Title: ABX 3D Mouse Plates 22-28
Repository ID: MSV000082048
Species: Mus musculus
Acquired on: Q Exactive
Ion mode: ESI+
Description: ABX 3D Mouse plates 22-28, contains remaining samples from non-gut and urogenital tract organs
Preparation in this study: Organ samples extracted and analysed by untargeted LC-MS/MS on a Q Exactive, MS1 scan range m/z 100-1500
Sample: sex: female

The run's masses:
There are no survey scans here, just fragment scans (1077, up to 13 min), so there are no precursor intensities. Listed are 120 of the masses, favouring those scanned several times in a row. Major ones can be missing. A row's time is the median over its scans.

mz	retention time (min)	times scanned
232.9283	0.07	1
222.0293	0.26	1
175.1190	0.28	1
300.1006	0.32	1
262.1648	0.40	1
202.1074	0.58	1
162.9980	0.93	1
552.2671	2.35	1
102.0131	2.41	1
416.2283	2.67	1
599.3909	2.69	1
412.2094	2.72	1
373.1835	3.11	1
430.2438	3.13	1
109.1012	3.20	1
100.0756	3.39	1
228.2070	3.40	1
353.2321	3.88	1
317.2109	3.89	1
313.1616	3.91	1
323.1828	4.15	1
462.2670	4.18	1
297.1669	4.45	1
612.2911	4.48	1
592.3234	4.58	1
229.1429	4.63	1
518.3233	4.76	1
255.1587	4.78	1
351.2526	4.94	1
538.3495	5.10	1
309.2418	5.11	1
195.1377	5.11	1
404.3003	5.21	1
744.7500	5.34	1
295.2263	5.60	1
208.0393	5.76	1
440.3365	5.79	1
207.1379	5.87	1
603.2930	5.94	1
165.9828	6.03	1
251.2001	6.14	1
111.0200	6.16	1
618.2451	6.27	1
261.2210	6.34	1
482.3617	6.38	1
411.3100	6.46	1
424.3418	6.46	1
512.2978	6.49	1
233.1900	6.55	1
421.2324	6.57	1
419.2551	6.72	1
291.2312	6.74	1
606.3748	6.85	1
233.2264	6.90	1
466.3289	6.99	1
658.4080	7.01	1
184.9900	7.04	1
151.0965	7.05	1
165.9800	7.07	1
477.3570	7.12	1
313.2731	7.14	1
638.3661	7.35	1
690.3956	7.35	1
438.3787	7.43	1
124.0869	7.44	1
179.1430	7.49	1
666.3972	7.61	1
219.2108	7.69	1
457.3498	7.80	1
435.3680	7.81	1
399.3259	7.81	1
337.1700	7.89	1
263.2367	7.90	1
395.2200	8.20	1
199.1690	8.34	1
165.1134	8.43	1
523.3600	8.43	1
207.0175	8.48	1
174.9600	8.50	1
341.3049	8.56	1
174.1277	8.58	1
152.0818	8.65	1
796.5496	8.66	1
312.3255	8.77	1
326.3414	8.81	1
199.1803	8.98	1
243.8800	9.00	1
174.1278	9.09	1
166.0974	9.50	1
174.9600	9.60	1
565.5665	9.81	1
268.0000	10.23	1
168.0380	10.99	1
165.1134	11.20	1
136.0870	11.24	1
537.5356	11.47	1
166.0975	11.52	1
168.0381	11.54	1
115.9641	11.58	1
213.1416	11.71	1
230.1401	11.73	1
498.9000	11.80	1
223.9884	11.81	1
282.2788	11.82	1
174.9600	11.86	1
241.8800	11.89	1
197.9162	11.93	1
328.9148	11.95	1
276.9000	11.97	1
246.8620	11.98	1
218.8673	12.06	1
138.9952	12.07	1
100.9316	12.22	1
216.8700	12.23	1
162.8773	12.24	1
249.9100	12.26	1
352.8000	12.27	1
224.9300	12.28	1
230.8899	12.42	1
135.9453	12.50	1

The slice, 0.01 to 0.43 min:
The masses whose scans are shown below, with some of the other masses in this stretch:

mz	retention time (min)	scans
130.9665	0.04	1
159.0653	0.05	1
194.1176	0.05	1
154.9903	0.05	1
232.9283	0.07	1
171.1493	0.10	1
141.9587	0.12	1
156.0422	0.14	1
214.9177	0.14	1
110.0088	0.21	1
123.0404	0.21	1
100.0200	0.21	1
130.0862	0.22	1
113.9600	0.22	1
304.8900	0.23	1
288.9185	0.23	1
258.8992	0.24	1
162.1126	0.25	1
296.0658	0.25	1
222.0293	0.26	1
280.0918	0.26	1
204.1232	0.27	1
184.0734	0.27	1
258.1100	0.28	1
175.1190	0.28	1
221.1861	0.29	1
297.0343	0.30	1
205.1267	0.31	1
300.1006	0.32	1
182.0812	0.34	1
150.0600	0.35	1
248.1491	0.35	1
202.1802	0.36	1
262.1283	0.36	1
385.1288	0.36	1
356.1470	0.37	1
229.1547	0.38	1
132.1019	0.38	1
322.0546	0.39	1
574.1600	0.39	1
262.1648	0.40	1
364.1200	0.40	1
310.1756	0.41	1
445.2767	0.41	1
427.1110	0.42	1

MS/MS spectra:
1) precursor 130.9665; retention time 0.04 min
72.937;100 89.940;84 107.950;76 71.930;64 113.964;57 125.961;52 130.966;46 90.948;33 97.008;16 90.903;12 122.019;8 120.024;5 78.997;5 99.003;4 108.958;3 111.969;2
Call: Reads as inorganic or metal-containing ion.

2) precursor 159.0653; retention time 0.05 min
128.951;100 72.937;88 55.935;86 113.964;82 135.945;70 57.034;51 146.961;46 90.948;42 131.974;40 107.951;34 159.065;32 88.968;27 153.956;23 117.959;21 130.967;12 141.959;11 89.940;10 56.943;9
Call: Best ion formula, uncertain: C7H11O4+. This scan alone may not settle the call. Some main peaks are unassigned, so the spectrum may be mixed.

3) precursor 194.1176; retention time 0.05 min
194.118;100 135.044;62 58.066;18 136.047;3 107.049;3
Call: [M]+ of C11H16NO2; best candidate, uncertain: (4-carboxyphenyl)methyl-trimethylazanium, C[N+](C)(C)Cc1ccc(C(=O)O)cc1.
Structure candidates for C11H16NO2 [M]+, most likely first:
- (4-carboxyphenyl)methyl-trimethylazanium, C[N+](C)(C)Cc1ccc(C(=O)O)cc1 0.58
- (3-carboxyphenyl)methyl-trimethylazanium, C[N+](C)(C)Cc1cccc(C(=O)O)c1 0.06
- not listed 0.36
Fragment ions:
- m/z 58.066 C3H8N+
- m/z 107.049 C7H7O+ loss of C4H9NO
- m/z 135.044 C8H7O2+ loss of C3H9N
- m/z 194.118 C11H16NO2+ precursor

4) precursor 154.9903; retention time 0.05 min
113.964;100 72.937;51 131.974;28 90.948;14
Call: Reads as inorganic or metal-containing ion.

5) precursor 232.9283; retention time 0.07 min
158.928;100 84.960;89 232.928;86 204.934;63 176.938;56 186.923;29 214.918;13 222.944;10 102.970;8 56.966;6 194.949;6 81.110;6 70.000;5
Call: Reads as inorganic or metal-containing ion.

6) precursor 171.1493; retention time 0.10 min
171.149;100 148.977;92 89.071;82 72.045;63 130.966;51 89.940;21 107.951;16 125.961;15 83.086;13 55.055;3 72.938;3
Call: Best ion formula, uncertain: C9H19N2O+.

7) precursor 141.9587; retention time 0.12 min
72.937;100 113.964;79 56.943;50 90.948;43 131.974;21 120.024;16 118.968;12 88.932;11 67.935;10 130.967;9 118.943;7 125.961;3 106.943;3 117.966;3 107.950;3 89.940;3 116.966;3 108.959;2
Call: Reads as inorganic or metal-containing ion.

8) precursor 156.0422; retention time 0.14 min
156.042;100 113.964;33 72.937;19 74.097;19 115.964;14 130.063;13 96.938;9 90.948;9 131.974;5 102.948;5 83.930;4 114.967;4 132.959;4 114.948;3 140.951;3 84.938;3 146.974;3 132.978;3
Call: Reads as inorganic or metal-containing ion. This scan alone may not settle the call.

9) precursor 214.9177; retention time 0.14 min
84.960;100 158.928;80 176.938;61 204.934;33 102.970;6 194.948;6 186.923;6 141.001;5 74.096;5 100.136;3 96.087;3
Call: Reads as inorganic or metal-containing ion.

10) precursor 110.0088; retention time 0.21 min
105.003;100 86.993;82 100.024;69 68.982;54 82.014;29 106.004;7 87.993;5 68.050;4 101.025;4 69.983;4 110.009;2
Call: Likely magnesium adduct ion: MgC3H4NO2+.

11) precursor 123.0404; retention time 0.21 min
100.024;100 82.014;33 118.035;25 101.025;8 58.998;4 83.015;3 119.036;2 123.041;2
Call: Likely magnesium adduct ion: MgC4H7N2O+.

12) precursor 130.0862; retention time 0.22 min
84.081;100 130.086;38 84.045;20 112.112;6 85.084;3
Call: [M+H]+ of C6H11NO2; best candidate, uncertain: Pipecolic acid, O=C(O)C1CCCCN1.
Structure candidates for C6H11NO2 [M+H]+, most likely first:
- Pipecolic acid, O=C(O)C1CCCCN1 0.69
- not listed 0.31
Fragment ions:
- m/z 84.045 C4H6NO+ loss of C2H6O
- m/z 84.081 C5H10N+ loss of CH2O2
- m/z 130.086 C6H12NO2+ precursor

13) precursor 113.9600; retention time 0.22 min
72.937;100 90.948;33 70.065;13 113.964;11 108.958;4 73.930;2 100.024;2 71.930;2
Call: Reads as inorganic or metal-containing ion.

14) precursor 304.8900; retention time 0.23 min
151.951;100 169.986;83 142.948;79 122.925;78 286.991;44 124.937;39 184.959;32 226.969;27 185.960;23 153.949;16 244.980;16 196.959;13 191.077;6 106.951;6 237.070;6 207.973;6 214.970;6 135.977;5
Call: Reads as inorganic or metal-containing ion.

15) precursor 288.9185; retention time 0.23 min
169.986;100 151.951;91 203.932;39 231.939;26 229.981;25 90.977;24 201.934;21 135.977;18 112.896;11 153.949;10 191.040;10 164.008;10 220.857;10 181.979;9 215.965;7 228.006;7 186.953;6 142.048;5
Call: Reads as inorganic or metal-containing ion.

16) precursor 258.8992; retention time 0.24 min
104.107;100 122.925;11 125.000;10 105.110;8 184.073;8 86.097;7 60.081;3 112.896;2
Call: Formula: undetermined. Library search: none.

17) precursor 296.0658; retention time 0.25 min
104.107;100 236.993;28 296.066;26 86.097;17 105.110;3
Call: Likely Glycero-3-phosphocholine, C[N+](C)(C)CCOP(=O)([O-])OCC(O)CO (C8H20NO6P, [M+K]+). Likely class: Glycerophospholipids.
Structure candidates for C8H20NO6P [M+K]+, most likely first:
- Glycero-3-phosphocholine, C[N+](C)(C)CCOP(=O)([O-])OCC(O)CO 0.87
- not listed 0.13
Fragment ions:
- m/z 86.097 C5H12N+
- m/z 104.107 C5H14NO+ choline
- m/z 236.993 C5H11KO6P+ (piece *CCOP(=O)([O-])OCC(O)CO)
- m/z 296.066 C8H20KNO6P+ precursor

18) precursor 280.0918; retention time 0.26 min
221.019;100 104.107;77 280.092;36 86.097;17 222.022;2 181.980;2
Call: Comes out with scan 17, and together they fit one molecule, C8H20NO6P, as [M+K]+ there and [M+Na]+ here. Glycero-3-phosphocholine, C[N+](C)(C)CCOP(=O)([O-])OCC(O)CO; C8H20NO6P, [M+Na]+. No standard was run.
Structure candidates for C8H20NO6P [M+Na]+, most likely first:
- Glycero-3-phosphocholine, C[N+](C)(C)CCOP(=O)([O-])OCC(O)CO 0.98
- not listed 0.02
Fragment ions:
- m/z 86.097 C5H12N+
- m/z 104.107 C5H14NO+ choline
- m/z 221.019 C5H11NaO6P+ (piece *CCOP(=O)([O-])OCC(O)CO)
- m/z 280.092 C8H20NNaO6P+ precursor

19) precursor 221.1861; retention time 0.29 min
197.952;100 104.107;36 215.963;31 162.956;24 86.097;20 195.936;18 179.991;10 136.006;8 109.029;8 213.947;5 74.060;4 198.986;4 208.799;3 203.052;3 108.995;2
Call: Fragments with one fitting formula: 104.107 C5H14NO+, 86.097 C5H12N+. Formula: undetermined. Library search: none.

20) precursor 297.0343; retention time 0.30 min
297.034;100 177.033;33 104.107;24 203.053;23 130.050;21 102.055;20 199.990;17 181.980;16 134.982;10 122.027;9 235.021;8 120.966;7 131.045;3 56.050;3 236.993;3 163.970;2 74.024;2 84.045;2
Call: Ion formula C7H15NaO9P+; adduct and structure open. Another ion of the same compound would help confirm this.

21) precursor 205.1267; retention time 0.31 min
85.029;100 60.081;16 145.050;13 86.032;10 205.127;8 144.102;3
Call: Ion formula C9H18NO4+; adduct and structure open. Likely class: Carboxylic acids and derivatives. The selected precursor is its M+1 isotope peak.

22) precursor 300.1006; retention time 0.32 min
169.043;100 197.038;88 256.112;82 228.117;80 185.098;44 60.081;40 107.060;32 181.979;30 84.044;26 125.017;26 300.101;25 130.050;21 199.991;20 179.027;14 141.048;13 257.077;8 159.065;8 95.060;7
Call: Precursor loses CO2 to 256.112. Fragments with one fitting formula: 130.050 C5H8NO3+, 107.060 C6H7N2+, 95.060 C5H7N2+, 84.044 C4H6NO+, 60.081 C3H10N+. Ranked ion formulas (unconfirmed): C12H18N3O4S+, score 0.38. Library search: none.

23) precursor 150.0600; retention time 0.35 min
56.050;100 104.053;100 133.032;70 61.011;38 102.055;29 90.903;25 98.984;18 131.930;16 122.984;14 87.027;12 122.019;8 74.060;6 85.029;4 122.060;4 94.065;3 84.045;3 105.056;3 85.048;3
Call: Likely formula C5H11NO2S ([M+H]+, ion C5H12NO2S+).
Structure candidates for C5H11NO2S [M+H]+, most likely first:
- Methionine, CSCCC(N)C(=O)O 0.15
- not listed 0.85
Fragment ions:
- m/z 56.050 C3H6N+ loss of C2H6O2S
- m/z 61.011 C2H5S+ loss of C3H7NO2
- m/z 74.060 C3H8NO+ loss of C2H4OS
- m/z 87.027 C4H7S+ loss of CH5NO2
- m/z 102.055 C4H8NO2+ loss of CH4S
- m/z 104.053 C4H10NS+ loss of CH2O2
- m/z 133.032 C5H9O2S+ loss of NH3

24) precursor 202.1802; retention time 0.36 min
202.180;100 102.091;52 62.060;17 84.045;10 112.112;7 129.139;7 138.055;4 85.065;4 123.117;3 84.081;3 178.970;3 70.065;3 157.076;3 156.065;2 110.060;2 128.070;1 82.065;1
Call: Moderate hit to 4-Hydroxy-1-(2-hydroxyethyl)-2,2,6,6-tetramethylpiperidine, CC1(C)CC(O)CC(C)(C)N1CCO; C11H23NO2 as [M+H]+. The formula is firmer than the structure.
Fragment ions:
- m/z 62.060 C2H8NO+
- m/z 84.081 C5H10N+
- m/z 85.065 C5H9O+
- m/z 102.091 C5H12NO+
- m/z 123.117 C9H15+
- m/z 202.180 C11H24NO2+ precursor

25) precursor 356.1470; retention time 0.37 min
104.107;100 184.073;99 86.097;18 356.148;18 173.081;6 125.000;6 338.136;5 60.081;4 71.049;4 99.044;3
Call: Tentatively the lipid LPC 5:1;O (C13H26NO8P, [M+H]+).
Fragment ions:
- m/z 60.081 C3H10N+
- m/z 86.097 C5H12N+
- m/z 104.107 C5H14NO+
- m/z 125.000 C2H6O4P+
- m/z 173.081 C8H13O4+
- m/z 184.073 C5H15NO4P+
- m/z 338.136 C13H25NO7P+ loss of H2O
- m/z 356.148 C13H27NO8P+ precursor

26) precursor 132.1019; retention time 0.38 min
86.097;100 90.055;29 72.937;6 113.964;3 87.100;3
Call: [M+H]+ of C6H13NO2; a weak lead is Leucine, CC(C)CC(N)C(=O)O or something close to it.
Fragment ions:
- m/z 86.097 C5H12N+ loss of CH2O2
- m/z 90.055 C3H8NO2+ loss of C3H6

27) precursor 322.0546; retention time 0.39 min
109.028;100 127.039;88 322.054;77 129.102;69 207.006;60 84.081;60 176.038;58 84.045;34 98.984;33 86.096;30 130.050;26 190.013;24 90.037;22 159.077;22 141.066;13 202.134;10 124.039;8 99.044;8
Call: Best ion formula, uncertain: C10H13KN5O5+. Another ion of the same compound would help confirm this.
Fragment ions:
- m/z 84.045 C4H6NO+
- m/z 84.081 C5H10N+
- m/z 98.984 C2H4KO2+
- m/z 99.044 C5H7O2+
- m/z 109.028 C6H5O2+
- m/z 124.039 C6H6NO2+
- m/z 127.039 C6H7O3+
- m/z 141.066 C6H9N2O2+
- m/z 159.077 C6H11N2O3+
- m/z 190.013 C5H5KN5O+
- m/z 322.054 C10H13KN5O5+ precursor

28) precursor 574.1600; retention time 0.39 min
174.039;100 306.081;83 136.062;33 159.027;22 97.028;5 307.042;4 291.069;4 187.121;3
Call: Fragments with one fitting formula: 136.062 C5H6N5+, 97.028 C5H5O2+. Ranked ion formulas (unconfirmed): C19H29N5NaO14+, score 0.14. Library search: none.

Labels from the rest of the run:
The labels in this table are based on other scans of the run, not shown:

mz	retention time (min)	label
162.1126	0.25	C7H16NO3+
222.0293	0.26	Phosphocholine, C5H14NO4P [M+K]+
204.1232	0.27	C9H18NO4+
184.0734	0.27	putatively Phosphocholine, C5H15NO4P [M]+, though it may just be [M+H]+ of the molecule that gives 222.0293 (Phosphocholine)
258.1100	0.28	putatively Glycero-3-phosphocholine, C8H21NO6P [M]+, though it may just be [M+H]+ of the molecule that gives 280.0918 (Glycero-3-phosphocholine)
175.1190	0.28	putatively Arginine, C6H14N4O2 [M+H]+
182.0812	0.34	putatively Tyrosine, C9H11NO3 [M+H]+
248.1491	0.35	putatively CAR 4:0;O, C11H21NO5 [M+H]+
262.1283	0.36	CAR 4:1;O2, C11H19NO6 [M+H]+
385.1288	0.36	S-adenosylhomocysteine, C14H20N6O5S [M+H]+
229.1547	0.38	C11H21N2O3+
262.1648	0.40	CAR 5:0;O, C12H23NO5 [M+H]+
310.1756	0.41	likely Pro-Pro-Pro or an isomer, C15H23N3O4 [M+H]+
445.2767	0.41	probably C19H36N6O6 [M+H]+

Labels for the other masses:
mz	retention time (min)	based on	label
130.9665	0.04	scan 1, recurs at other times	probably an inorganic or metal-containing ion (perhaps background, or a peak's tail)
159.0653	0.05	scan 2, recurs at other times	tentatively C7H11O4+ (the spectrum may be mixed) (perhaps background, or a peak's tail)
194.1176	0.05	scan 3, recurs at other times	tentatively (4-carboxyphenyl)methyl-trimethylazanium, C11H16NO2 [M]+, usually a lab contaminant (perhaps background, or a peak's tail)
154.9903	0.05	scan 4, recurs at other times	probably an inorganic or metal-containing ion (perhaps background, or a peak's tail)
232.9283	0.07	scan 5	probably an inorganic or metal-containing ion
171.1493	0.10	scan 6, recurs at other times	tentatively C9H19N2O+ (perhaps background, or a peak's tail)
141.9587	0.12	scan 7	probably an inorganic or metal-containing ion
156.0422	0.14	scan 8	probably an inorganic or metal-containing ion
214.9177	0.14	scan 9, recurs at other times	probably an inorganic or metal-containing ion (perhaps background, or a peak's tail)
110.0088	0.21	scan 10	probably a magnesium adduct ion
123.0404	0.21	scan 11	probably a magnesium adduct ion
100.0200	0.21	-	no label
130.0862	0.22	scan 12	tentatively Pipecolic acid, C6H11NO2 [M+H]+
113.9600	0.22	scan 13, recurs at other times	probably an inorganic or metal-containing ion (perhaps background, or a peak's tail)
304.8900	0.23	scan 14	probably an inorganic or metal-containing ion
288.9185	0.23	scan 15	probably an inorganic or metal-containing ion
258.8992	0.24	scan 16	no label
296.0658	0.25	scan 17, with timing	probably [M+K]+ of the molecule that gives 280.0918 (Glycero-3-phosphocholine)
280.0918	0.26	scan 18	Glycero-3-phosphocholine, C8H20NO6P [M+Na]+
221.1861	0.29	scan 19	no label
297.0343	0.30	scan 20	probably C7H15NaO9P+
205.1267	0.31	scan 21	perhaps an isotope peak of C9H18NO4+
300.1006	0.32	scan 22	no label
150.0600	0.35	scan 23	probably C5H11NO2S [M+H]+
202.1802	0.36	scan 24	tentatively 4-Hydroxy-1-(2-hydroxyethyl)-2,2,6,6-tetramethylpiperidine or an isomer, C11H23NO2 [M+H]+, usually a lab contaminant
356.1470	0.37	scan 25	tentatively LPC 5:1;O, C13H26NO8P [M+H]+
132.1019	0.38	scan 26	tentatively Leucine or an isomer, C6H13NO2 [M+H]+
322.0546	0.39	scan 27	tentatively C10H13KN5O5+
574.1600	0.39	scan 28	no label
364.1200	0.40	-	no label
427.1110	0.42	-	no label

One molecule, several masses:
- At 0.26 min, 2 masses probably come from one molecule, Glycero-3-phosphocholine (C8H20NO6P): 280.0918 [M+Na]+ and 296.0658 [M+K]+.